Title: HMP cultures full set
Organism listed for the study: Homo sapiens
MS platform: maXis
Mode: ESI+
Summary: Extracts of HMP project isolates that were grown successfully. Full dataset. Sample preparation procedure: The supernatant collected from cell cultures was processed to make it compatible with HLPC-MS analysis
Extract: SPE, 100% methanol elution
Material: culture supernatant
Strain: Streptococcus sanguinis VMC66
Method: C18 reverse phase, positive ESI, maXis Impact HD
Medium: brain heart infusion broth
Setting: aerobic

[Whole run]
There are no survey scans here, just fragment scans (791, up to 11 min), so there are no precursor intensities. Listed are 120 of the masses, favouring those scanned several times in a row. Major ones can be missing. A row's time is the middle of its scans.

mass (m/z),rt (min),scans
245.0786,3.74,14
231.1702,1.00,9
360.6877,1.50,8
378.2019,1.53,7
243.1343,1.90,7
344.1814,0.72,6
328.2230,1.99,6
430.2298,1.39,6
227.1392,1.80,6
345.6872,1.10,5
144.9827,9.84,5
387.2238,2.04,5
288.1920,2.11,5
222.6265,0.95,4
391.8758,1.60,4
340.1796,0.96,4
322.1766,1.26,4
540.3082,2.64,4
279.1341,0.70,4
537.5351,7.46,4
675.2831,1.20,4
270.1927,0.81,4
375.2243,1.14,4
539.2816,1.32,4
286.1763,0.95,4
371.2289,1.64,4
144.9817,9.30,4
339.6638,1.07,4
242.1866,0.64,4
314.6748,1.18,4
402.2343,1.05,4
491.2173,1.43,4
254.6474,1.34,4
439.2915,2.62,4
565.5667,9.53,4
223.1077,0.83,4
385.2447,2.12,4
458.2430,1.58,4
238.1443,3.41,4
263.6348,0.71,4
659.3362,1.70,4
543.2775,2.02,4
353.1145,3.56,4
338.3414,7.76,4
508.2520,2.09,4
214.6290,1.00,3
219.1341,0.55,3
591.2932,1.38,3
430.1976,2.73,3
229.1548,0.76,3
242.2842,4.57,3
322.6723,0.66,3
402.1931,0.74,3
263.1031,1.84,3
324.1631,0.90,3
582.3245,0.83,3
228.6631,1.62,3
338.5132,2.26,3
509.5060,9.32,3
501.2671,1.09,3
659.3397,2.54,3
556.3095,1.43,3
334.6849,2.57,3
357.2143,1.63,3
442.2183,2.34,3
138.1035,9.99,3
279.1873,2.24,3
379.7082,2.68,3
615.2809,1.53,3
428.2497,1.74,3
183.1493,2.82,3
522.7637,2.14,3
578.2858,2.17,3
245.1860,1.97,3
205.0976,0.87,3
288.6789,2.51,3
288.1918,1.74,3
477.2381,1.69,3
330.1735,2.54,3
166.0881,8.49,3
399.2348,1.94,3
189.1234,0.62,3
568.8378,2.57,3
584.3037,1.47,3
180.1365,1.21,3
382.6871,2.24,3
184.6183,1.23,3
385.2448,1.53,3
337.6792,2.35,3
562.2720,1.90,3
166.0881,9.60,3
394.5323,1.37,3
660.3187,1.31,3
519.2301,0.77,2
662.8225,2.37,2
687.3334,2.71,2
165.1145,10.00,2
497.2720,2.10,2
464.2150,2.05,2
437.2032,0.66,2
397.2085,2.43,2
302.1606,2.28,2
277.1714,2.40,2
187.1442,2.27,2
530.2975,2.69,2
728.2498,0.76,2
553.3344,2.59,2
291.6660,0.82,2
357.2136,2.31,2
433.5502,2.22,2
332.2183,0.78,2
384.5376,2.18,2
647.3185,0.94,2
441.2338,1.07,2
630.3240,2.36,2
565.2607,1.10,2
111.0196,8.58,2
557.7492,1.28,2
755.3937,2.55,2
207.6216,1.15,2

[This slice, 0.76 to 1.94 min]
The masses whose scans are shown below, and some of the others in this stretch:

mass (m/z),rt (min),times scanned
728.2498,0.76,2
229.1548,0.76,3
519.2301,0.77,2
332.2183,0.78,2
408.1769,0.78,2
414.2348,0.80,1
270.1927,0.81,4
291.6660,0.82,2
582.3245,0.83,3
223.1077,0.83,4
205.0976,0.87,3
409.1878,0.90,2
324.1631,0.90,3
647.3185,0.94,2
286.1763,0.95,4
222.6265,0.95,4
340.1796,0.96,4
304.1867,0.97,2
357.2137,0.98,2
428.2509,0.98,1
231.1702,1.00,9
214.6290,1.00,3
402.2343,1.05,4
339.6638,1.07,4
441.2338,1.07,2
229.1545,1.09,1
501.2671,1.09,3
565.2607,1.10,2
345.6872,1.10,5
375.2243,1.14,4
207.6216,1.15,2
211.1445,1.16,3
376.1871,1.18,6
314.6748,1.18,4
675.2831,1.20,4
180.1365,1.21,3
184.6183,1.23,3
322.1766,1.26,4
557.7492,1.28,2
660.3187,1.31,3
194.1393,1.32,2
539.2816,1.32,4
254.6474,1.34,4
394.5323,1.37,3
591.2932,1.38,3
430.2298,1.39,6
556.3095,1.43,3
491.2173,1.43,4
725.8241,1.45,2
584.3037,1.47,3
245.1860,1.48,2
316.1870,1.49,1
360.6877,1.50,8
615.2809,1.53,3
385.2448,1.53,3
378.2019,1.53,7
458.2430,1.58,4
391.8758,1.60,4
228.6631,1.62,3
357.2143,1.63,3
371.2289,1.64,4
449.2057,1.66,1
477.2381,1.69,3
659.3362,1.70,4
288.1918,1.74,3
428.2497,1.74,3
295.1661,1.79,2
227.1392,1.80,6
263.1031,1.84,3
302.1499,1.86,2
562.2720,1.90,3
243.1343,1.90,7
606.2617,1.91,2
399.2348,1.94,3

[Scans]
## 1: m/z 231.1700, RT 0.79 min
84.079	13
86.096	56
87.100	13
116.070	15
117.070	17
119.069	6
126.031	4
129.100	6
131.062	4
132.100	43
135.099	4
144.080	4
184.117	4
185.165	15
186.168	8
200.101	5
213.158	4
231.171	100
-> Likely formula C11H22N2O3 ([M+H]+, ion C11H23N2O3+).
Peaks: 84.079 C5H10N+; 86.096 C5H12N+; 116.070 C5H10NO2+; 117.070 C9H9+; 119.069 C5H11O3+; 132.100 C6H14NO2+; 185.165 C10H21N2O+; 213.158 C11H21N2O2+; 231.171 C11H23N2O3+ (precursor)
Structure candidates for C11H22N2O3 [M+H]+, most likely first: Valylleucine, CC(C)CC(NC(=O)C(N)C(C)C)C(=O)O: 0.07; ValylIsoleucine, CCC(C)C(NC(=O)C(N)C(C)C)C(=O)O: 0.07; Leucylvaline, CC(C)CC(N)C(=O)NC(C(=O)O)C(C)C: 0.05; CCCCNCC(=O)NC(C(=O)O)C(C)C: 0.03; 2-(5-aminopentanoylamino)-4-methylpentanoic acid, CC(C)CC(NC(=O)CCCCN)C(=O)O: 0.03; other: 0.75

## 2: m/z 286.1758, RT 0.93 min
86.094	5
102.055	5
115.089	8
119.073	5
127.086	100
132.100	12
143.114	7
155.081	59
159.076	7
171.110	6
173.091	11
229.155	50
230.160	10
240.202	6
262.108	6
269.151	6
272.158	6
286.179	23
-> Likely formula C13H23N3O4 ([M+H]+, ion C13H24N3O4+). Likely class: Polypeptides.
Peaks: 102.055 C4H8NO2+; 127.086 C6H11N2O+; 155.081 C7H11N2O2+; 159.076 C6H11N2O3+; 173.091 C7H13N2O3+; 229.155 C11H21N2O3+; 272.158 C12H22N3O4+
Structure candidates for C13H23N3O4 [M+H]+, most likely first: Gly-Pro-Ile, CCC(C)C(NC(=O)C1CCCN1C(=O)CN)C(=O)O: 0.20; Gly-Pro-Leu, CC(C)CC(NC(=O)C1CCCN1C(=O)CN)C(=O)O: 0.17; other: 0.63

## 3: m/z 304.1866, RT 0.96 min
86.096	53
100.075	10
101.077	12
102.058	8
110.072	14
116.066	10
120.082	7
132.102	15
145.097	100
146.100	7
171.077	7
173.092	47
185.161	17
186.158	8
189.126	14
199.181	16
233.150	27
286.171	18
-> Likely formula C13H25N3O5 ([M+H]+, ion C13H26N3O5+).
Peaks: 86.096 C5H12N+; 100.075 C5H10NO+; 132.102 C6H14NO2+; 145.097 C6H13N2O2+; 171.077 C7H11N2O3+; 173.092 C7H13N2O3+; 186.158 C9H20N3O+; 189.126 C11H15N3+•; 199.181 C11H23N2O+; 233.150 C10H21N2O4+

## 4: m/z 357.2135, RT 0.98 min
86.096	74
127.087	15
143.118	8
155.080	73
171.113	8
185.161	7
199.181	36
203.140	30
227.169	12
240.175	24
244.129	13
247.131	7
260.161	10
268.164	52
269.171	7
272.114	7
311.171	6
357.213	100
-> Likely formula C16H28N4O5 ([M+H]+, ion C16H29N4O5+). Likely class: Polypeptides.
Peaks: 86.096 C5H12N+; 127.087 C6H11N2O+; 143.118 C7H15N2O+; 155.080 C7H11N2O2+; 171.113 C8H15N2O2+; 199.181 C11H23N2O+; 203.140 C9H19N2O3+; 244.129 C10H18N3O4+; 268.164 C13H22N3O3+; 311.171 C14H23N4O4+; 357.213 C16H29N4O5+ (precursor)
Structure candidates for C16H28N4O5 [M+H]+, most likely first: CC(C)CC(NC(=O)CNC(=O)C1CCCN1)C(=O)NC(C)C(=O)O (in silico): 0.12; CCC(C)C(NC(=O)CNC(=O)C1CCCN1)C(=O)NC(C)C(=O)O (in silico): 0.07; other: 0.81

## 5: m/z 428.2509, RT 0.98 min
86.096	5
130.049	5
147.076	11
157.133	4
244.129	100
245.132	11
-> Likely formula C19H33N5O6 ([M+H]+, ion C19H34N5O6+). Likely class: Polypeptides.
Peaks: 86.096 C5H12N+; 130.049 C5H8NO3+; 147.076 C5H11N2O3+; 157.133 C8H17N2O+; 244.129 C10H18N3O4+
Structure candidates for C19H33N5O6 [M+H]+, most likely first: CCC(C)C(NC(=O)C(C)N)C(=O)N1CCCC1C(=O)NC(CCC(N)=O)C(=O)O (in silico): 0.14; CC(C)CC(NC(=O)C(C)N)C(=O)N1CCCC1C(=O)NC(CCC(N)=O)C(=O)O (in silico): 0.09; other: 0.77

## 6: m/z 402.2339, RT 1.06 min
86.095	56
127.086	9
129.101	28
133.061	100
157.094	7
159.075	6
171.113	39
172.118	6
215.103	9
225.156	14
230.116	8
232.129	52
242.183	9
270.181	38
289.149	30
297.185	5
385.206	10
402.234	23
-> Likely formula C17H31N5O6 ([M+H]+, ion C17H32N5O6+).
Peaks: 86.095 C5H12N+; 127.086 C6H11N2O+; 133.061 C4H9N2O3+; 171.113 C8H15N2O2+; 215.103 C9H15N2O4+; 225.156 C7H21N4O4+; 230.116 C14H16NO2+; 232.129 C9H18N3O4+; 270.181 C13H24N3O3+; 289.149 C11H21N4O5+; 385.206 C17H29N4O6+; 402.234 C17H32N5O6+ (precursor)
Structure candidates for C17H31N5O6 [M+H]+, most likely first: CCC(C)C(N)C(=O)NCC(=O)NC(C(=O)NC(CC(N)=O)C(=O)O)C(C)C (in silico): 0.07; CC(C)CC(N)C(=O)NCC(=O)NC(C(=O)NC(CC(N)=O)C(=O)O)C(C)C (in silico): 0.05; other: 0.88

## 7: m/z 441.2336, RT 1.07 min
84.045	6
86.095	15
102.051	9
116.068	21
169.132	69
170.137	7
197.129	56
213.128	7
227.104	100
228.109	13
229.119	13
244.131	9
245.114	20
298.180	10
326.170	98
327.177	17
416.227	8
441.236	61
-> Likely formula C20H32N4O7 ([M+H]+, ion C20H33N4O7+). Likely class: Polypeptides.
Peaks: 84.045 C4H6NO+; 86.095 C5H12N+; 169.132 C9H17N2O+; 197.129 C10H17N2O2+; 213.128 C15H17O+; 227.104 C10H15N2O4+; 229.119 C10H17N2O4+; 244.131 C15H18NO2+; 245.114 C10H17N2O5+; 298.180 C19H24NO2+; 326.170 C15H24N3O5+; 441.236 C20H33N4O7+ (precursor)
Structure candidates for C20H32N4O7 [M+H]+, most likely first: CC(C)C(NC(=O)C1CCCN1)C(=O)NC(CCC(=O)O)C(=O)N1CCCC1C(=O)O (in silico): 0.22; other: 0.78

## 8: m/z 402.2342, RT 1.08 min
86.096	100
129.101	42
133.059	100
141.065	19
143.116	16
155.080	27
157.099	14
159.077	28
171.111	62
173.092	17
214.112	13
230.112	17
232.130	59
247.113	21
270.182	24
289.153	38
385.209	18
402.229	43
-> Likely formula C17H31N5O6 ([M+H]+, ion C17H32N5O6+). This scan alone may not settle the call.
Peaks: 86.096 C5H12N+; 129.101 C6H13N2O+; 141.065 C6H9N2O2+; 155.080 C7H11N2O2+; 159.077 C6H11N2O3+; 171.111 C8H15N2O2+; 173.092 C7H13N2O3+; 230.112 C9H16N3O4+; 289.153 C16H21N2O3+; 385.209 C17H29N4O6+; 402.229 C17H32N5O6+ (precursor)
Structure candidates for C17H31N5O6 [M+H]+, most likely first: CCC(C)C(N)C(=O)NCC(=O)NC(C(=O)NC(CC(N)=O)C(=O)O)C(C)C (in silico): 0.06; CC(C)CC(N)C(=O)NCC(=O)NC(C(=O)NC(CC(N)=O)C(=O)O)C(C)C (in silico): 0.06; other: 0.88

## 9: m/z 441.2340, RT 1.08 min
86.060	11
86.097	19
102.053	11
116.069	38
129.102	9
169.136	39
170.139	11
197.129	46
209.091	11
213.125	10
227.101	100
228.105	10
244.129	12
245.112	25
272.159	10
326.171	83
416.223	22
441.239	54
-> Small ions: 86.097 C5H12N+, 86.060 C4H8NO+.

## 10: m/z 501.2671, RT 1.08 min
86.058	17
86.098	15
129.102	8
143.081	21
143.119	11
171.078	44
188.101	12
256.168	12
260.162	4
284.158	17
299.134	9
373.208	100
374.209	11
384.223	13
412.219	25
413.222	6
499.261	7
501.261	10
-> Likely formula C21H36N6O8 ([M+H]+, ion C21H37N6O8+).
Peaks: 129.102 C6H13N2O+; 143.081 C6H11N2O2+; 143.119 C7H15N2O+; 171.078 C10H9N3+•; 256.168 C17H22NO+; 299.134 C12H19N4O5+; 373.208 C16H29N4O6+; 384.223 C17H30N5O5+; 412.219 C18H30N5O6+; 501.261 C21H37N6O8+ (precursor)

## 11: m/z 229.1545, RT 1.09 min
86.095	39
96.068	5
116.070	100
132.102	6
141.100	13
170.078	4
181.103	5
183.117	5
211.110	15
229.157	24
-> Likely formula C11H20N2O3 ([M+H]+, ion C11H21N2O3+). This scan alone may not settle the call.
Peaks: 116.070 C5H10NO2+; 132.102 C6H14NO2+

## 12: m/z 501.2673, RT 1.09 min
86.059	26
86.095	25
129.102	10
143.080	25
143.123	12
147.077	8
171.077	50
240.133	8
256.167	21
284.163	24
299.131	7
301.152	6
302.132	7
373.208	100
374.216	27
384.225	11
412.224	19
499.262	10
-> Likely formula C21H36N6O8 ([M+H]+, ion C21H37N6O8+).
Peaks: 86.095 C5H12N+; 129.102 C6H13N2O+; 147.077 C5H11N2O3+; 171.077 C7H11N2O3+; 240.133 C11H18N3O3+; 284.163 C18H22NO2+; 373.208 C16H29N4O6+

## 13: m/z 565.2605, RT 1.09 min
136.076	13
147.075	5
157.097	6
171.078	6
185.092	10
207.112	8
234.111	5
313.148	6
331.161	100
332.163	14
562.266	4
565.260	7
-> Likely formula C25H36N6O9 ([M+H]+, ion C25H37N6O9+). Likely class: Polypeptides.
Peaks: 136.076 C8H10NO+; 157.097 C7H13N2O2+; 185.092 C8H13N2O3+; 207.112 C11H15N2O2+; 234.111 C13H16NO3+; 331.161 C13H23N4O6+
Structure candidates for C25H36N6O9 [M+H]+, most likely first: CC(N)C(=O)NC(Cc1ccc(O)cc1)C(=O)N1CCCC1C(=O)NC(CO)C(=O)NCC(=O)NC(C)C(=O)O (in silico): 0.10; CC(NC(=O)CNC(=O)C(CO)NC(=O)C1CCCN1C(=O)C(C)NC(=O)C(N)Cc1ccc(O)cc1)C(=O)O (in silico): 0.03; other: 0.87

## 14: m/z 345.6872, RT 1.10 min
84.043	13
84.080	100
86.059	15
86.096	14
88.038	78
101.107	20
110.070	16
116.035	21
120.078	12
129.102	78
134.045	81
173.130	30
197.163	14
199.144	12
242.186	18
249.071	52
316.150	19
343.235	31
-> Small ions: 101.107 C5H13N2+, 88.038 C3H6NO2+, 86.096 C5H12N+, 86.059 C4H8NO+, 84.080 C5H10N+.

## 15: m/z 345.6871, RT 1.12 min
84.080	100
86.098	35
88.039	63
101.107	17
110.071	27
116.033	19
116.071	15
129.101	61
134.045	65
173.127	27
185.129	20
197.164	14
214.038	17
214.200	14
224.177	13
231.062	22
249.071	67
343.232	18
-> Small ions: 116.071 C5H10NO2+, 116.033 C4H6NO3+, 101.107 C5H13N2+, 88.039 C3H6NO2+, 84.080 C5H10N+.

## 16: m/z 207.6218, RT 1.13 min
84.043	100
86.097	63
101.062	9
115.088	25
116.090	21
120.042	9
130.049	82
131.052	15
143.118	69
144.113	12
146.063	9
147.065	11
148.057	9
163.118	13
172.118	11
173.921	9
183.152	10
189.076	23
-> Unknown.

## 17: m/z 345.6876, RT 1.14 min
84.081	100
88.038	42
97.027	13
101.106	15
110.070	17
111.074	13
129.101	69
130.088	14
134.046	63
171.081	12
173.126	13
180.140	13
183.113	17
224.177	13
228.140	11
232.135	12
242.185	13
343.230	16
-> Small ions: 101.106 C5H13N2+, 88.038 C3H6NO2+, 84.081 C5H10N+.

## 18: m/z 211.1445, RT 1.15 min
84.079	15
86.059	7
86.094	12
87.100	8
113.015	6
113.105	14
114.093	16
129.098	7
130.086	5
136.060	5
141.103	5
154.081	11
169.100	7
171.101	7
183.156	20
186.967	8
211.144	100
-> Ion formula probably C11H19N2O2+. May be an in-source fragment.

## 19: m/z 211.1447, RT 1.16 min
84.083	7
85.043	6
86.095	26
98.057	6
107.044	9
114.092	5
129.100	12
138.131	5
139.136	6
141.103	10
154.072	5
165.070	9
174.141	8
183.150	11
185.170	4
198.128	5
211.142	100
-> The ion is C11H19N2O2+. This scan alone may not settle the call.

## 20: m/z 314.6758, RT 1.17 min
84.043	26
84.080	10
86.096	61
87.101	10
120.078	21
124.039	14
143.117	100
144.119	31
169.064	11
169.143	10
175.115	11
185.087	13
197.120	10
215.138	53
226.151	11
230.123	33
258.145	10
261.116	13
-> Small ions: 86.096 C5H12N+, 84.080 C5H10N+.

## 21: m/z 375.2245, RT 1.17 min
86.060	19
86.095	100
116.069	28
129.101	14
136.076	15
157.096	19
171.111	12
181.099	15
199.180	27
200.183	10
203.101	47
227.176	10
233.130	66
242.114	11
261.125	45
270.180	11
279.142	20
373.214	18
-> Likely formula C16H30N4O6 ([M+H]+, ion C16H31N4O6+). Likely class: Polypeptides. This scan alone may not settle the call.
Peaks: 86.060 C4H8NO+; 86.095 C5H12N+; 129.101 C6H13N2O+; 136.076 C8H10NO+; 157.096 C7H13N2O2+; 171.111 C8H15N2O2+; 199.180 C11H23N2O+; 203.101 C8H15N2O4+; 227.176 C12H23N2O2+; 270.180 C13H24N3O3+

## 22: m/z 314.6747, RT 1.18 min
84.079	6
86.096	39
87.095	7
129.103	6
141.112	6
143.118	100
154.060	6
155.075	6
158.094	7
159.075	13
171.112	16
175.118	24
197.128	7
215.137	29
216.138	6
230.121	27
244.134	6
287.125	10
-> Small ions: 86.096 C5H12N+.

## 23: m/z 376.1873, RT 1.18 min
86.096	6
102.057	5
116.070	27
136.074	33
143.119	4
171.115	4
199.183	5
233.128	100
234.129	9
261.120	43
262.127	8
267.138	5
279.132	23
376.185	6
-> [M+H]+ of C19H25N3O5; probably Pro-Tyr-Pro, O=C(NC(Cc1ccc(O)cc1)C(=O)N1CCCC1C(=O)O)C1CCCN1 or a near isomer.
Peaks: 86.096 C5H12N+; 116.070 C5H10NO2+; 136.074 C8H10NO+; 233.128 C13H17N2O2+; 267.138 C18H19O2+; 279.132 C14H19N2O4+; 376.185 C19H26N3O5+ (precursor)

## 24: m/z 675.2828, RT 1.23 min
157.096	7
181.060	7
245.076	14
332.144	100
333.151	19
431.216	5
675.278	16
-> Likely formula C27H42N6O14 ([M+H]+, ion C27H43N6O14+).
Peaks: 157.096 C7H13N2O2+; 181.060 C8H9N2O3+; 675.278 C27H43N6O14+ (precursor)

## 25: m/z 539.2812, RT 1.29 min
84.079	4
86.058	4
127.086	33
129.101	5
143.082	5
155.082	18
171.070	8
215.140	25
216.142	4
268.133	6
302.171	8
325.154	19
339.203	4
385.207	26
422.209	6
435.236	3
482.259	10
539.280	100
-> Likely formula C24H38N6O8 ([M+H]+, ion C24H39N6O8+). Likely class: Polypeptides.
Peaks: 127.086 C6H11N2O+; 129.101 C6H13N2O+; 143.082 C6H11N2O2+; 155.082 C7H11N2O2+; 215.140 C13H17N3+•; 268.133 C17H18NO2+; 302.171 C13H24N3O5+; 385.207 C17H29N4O6+; 422.209 C15H30N6O8+•; 435.236 C20H31N6O5+; 482.259 C22H36N5O7+; 539.280 C24H39N6O8+ (precursor)
Structure candidates for C24H38N6O8 [M+H]+, most likely first: CC(C)C(NC(=O)C1CCCN1C(=O)CNC(=O)C1CC(O)CN1C(=O)C1CCCN1C(=O)CN)C(=O)O (in silico): 0.20; other: 0.80

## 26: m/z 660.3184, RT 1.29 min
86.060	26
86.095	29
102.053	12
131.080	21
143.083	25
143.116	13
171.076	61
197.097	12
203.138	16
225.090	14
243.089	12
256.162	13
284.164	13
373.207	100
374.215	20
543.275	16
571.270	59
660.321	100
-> Likely formula C27H45N7O12 ([M+H]+, ion C27H46N7O12+).
Peaks: 86.060 C4H8NO+; 131.080 C5H11N2O2+; 171.076 C7H11N2O3+; 203.138 C9H19N2O3+; 225.090 C15H13O2+; 256.162 C7H22N5O5+; 284.164 C18H22NO2+; 543.275 C23H39N6O9+; 571.270 C24H39N6O10+; 660.321 C27H46N7O12+ (precursor)

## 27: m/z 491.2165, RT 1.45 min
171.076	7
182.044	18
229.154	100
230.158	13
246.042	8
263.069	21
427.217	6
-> Likely formula C20H34N4O8S ([M+H]+, ion C20H35N4O8S+). Likely class: Polypeptides.
Peaks: 171.076 C7H11N2O3+; 182.044 C8H8NO4+; 229.154 C11H21N2O3+; 246.042 C9H12NO5S+; 427.217 C19H31N4O7+

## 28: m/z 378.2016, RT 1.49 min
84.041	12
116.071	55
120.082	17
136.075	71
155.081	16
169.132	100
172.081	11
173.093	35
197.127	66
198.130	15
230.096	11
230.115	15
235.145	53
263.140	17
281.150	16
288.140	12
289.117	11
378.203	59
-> Likely formula C19H27N3O5 ([M+H]+, ion C19H28N3O5+).
Peaks: 116.071 C5H10NO2+; 136.075 C8H10NO+; 155.081 C7H11N2O2+; 169.132 C9H17N2O+; 173.093 C10H11N3+•; 197.127 C10H17N2O2+; 230.096 C17H12N+; 230.115 C14H16NO2+; 235.145 C13H19N2O2+; 263.140 C14H19N2O3+; 281.150 C14H21N2O4+; 289.117 C15H17N2O4+; 378.203 C19H28N3O5+ (precursor)
Structure candidates for C19H27N3O5 [M+H]+, most likely first: Val-Tyr-Pro, CC(C)C(N)C(=O)NC(Cc1ccc(O)cc1)C(=O)N1CCCC1C(=O)O: 0.10; other: 0.90

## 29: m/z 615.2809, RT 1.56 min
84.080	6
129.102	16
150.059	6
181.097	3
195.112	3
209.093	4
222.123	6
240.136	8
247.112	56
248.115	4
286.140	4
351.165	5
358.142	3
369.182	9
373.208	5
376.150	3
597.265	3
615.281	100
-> Likely formula C26H42N6O9S ([M+H]+, ion C26H43N6O9S+). Likely class: Polypeptides.
Peaks: 84.080 C5H10N+; 129.102 C6H13N2O+; 150.059 C5H12NO2S+; 181.097 C9H13N2O2+; 195.112 C10H15N2O2+; 222.123 C11H16N3O2+; 597.265 C26H41N6O8S+; 615.281 C26H43N6O9S+ (precursor)
Structure candidates for C26H42N6O9S [M+H]+, most likely first: CSCCC(NC(=O)C1CCCN1C(=O)C(CCC(=O)O)NC(=O)C(CCCCN)NC(=O)C1CCC(=O)N1)C(=O)O (in silico): 0.21; other: 0.79

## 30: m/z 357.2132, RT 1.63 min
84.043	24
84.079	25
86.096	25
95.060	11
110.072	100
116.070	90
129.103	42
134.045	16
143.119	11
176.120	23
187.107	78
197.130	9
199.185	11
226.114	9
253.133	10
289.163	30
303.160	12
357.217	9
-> Likely formula C16H28N4O5 ([M+H]+, ion C16H29N4O5+).
Peaks: 84.079 C5H10N+; 86.096 C5H12N+; 95.060 C5H7N2+; 116.070 C5H10NO2+; 129.103 C6H13N2O+; 134.045 C4H8NO4+; 176.120 C12H16O+•; 187.107 C8H15N2O3+; 289.163 C15H21N4O2+

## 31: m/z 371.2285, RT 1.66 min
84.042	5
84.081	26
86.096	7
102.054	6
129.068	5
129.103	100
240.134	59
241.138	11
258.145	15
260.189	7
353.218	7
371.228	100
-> The ion is C17H31N4O5+.
Peaks: 84.081 C5H10N+; 86.096 C5H12N+; 129.103 C6H13N2O+; 240.134 C11H18N3O3+; 258.145 C11H20N3O4+; 353.218 C17H29N4O4+; 371.228 C17H31N4O5+ (precursor)
Structure candidates, most likely first: Glu-Lys-Leu, CC(C)CC(NC(=O)C(CCCCN)NC(=O)C(N)CCC(=O)O)C(=O)O as [M+H-H2O]+: 0.06; CC(C)CC(NC(=O)C(CCCCN)NC(=O)C1CCC(=O)N1)C(=O)O as [M+H]+ (in silico): 0.04; Glu-Lys-Ile, CCC(C)C(NC(=O)C(CCCCN)NC(=O)C(N)CCC(=O)O)C(=O)O as [M+H-H2O]+: 0.04; other: 0.86

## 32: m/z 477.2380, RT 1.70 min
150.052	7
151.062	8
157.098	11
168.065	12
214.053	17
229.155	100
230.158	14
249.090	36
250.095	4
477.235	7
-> The ion is C20H37N4O7S+.
Peaks: 151.062 C6H7N4O+; 157.098 C7H13N2O2+; 168.065 C8H10NO3+; 214.053 C9H12NO3S+; 229.155 C11H21N2O3+

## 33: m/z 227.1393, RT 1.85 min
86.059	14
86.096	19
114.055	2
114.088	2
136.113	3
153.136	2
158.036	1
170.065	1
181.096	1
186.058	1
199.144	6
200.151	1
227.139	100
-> Level 3: C11H18N2O3 | [M+H]+ | cyclo(L-Leu-L-4-Hyp) or isomer | CC(C)CC1NC(=O)C2CC(O)CN2C1=O.
Peaks: 86.059 C4H8NO+; 86.096 C5H12N+; 114.055 C5H8NO2+; 136.113 C9H14N+; 199.144 C10H19N2O2+; 227.139 C11H19N2O3+ (precursor)

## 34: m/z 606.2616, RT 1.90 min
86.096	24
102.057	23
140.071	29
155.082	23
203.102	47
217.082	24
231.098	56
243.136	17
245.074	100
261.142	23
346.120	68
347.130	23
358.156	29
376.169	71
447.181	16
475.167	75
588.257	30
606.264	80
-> Likely formula C24H39N5O13 ([M+H]+, ion C24H40N5O13+).
Peaks: 86.096 C5H12N+; 140.071 C7H10NO2+; 155.082 C7H11N2O2+; 203.102 C8H15N2O4+; 217.082 C8H13N2O5+; 231.098 C9H15N2O5+; 243.136 C16H19O2+; 346.120 C8H20N5O10+; 347.130 C10H23N2O11+; 358.156 C10H24N5O9+; 376.169 C15H26N3O8+; 606.264 C24H40N5O13+ (precursor)

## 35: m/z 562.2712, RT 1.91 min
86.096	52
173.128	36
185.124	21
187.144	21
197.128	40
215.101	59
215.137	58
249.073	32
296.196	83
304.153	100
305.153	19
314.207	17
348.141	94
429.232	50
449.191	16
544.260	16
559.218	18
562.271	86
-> Likely formula C23H39N5O11 ([M+H]+, ion C23H40N5O11+). Likely class: Carboxylic acids and derivatives.
Peaks: 86.096 C5H12N+; 173.128 C8H17N2O2+; 187.144 C9H19N2O2+; 197.128 C10H17N2O2+; 215.101 C9H15N2O4+; 249.073 C8H13N2O7+; 296.196 C15H26N3O3+; 314.207 C15H28N3O4+; 348.141 C13H22N3O8+; 449.191 C22H29N2O8+; 544.260 C23H38N5O10+; 562.271 C23H40N5O11+ (precursor)

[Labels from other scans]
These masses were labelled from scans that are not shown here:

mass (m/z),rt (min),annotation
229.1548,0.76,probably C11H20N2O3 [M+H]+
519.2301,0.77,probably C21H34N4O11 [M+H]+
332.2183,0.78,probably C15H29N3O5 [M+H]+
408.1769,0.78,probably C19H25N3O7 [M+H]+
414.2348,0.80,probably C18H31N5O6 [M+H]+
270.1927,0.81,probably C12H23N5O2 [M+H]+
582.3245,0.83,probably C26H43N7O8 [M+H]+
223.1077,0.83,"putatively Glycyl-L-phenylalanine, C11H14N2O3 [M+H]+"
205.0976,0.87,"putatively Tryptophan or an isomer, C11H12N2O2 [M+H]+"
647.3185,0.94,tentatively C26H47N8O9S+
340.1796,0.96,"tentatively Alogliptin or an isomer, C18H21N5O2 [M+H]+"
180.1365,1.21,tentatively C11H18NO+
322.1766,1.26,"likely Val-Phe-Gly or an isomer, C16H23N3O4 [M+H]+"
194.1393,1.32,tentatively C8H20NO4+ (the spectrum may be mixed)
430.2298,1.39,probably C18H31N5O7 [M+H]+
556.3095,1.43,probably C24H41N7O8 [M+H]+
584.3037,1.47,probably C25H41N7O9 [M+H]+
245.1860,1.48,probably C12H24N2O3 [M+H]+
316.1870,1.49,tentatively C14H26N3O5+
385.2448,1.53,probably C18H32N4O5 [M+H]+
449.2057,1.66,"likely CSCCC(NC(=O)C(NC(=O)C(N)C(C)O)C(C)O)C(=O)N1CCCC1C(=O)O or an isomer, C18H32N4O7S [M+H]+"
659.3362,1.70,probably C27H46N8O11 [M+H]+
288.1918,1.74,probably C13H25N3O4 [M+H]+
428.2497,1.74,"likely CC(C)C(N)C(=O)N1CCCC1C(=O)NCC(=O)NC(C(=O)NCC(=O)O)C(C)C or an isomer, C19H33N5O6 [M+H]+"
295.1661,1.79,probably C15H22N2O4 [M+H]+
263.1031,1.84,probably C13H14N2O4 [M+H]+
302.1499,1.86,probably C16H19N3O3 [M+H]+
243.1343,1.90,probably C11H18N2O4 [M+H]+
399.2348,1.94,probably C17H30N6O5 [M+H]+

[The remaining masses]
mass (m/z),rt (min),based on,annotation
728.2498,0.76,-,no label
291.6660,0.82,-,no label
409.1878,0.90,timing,probably [2M+H]+ of the molecule that gives 205.0976 (putatively Tryptophan or an isomer)
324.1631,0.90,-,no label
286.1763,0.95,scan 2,probably C13H23N3O4 [M+H]+
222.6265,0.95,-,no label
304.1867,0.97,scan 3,probably C13H25N3O5 [M+H]+
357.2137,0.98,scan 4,probably C16H28N4O5 [M+H]+
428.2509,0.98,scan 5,probably C19H33N5O6 [M+H]+
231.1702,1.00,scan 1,probably C11H22N2O3 [M+H]+
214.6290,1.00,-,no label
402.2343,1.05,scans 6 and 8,probably C17H31N5O6 [M+H]+
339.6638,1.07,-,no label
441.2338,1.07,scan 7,probably C20H32N4O7 [M+H]+
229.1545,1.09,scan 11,probably C11H20N2O3 [M+H]+
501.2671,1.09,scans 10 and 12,probably C21H36N6O8 [M+H]+
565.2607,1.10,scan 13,probably C25H36N6O9 [M+H]+
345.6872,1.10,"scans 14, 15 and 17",no label
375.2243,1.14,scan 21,probably C16H30N4O6 [M+H]+
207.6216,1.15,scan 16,no label
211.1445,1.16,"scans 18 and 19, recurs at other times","tentatively C11H19N2O2+ (perhaps background, or a peak's tail)"
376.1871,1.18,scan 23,"likely Pro-Tyr-Pro or an isomer, C19H25N3O5 [M+H]+"
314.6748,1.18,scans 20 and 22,no label
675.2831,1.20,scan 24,probably C27H42N6O14 [M+H]+
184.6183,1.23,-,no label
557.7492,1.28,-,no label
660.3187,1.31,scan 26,probably C27H45N7O12 [M+H]+
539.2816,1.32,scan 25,probably C24H38N6O8 [M+H]+
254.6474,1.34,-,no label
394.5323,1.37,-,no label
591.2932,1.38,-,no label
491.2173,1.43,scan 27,probably C20H34N4O8S [M+H]+
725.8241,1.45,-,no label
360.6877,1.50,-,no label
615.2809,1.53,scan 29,probably C26H42N6O9S [M+H]+
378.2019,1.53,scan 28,probably C19H27N3O5 [M+H]+
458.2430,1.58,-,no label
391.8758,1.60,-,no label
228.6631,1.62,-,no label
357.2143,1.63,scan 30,probably C16H28N4O5 [M+H]+
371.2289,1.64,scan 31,C17H31N4O5+
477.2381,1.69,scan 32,C20H37N4O7S+
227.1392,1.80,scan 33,"tentatively cyclo(L-Leu-L-4-Hyp) or an isomer, C11H18N2O3 [M+H]+"
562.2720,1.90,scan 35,probably C23H39N5O11 [M+H]+
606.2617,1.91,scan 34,probably C24H39N5O13 [M+H]+

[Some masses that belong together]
- At 0.87 min, 2 masses probably come from one molecule, putatively Tryptophan or an isomer (C11H12N2O2): 205.0976 [M+H]+ and 409.1878 [2M+H]+.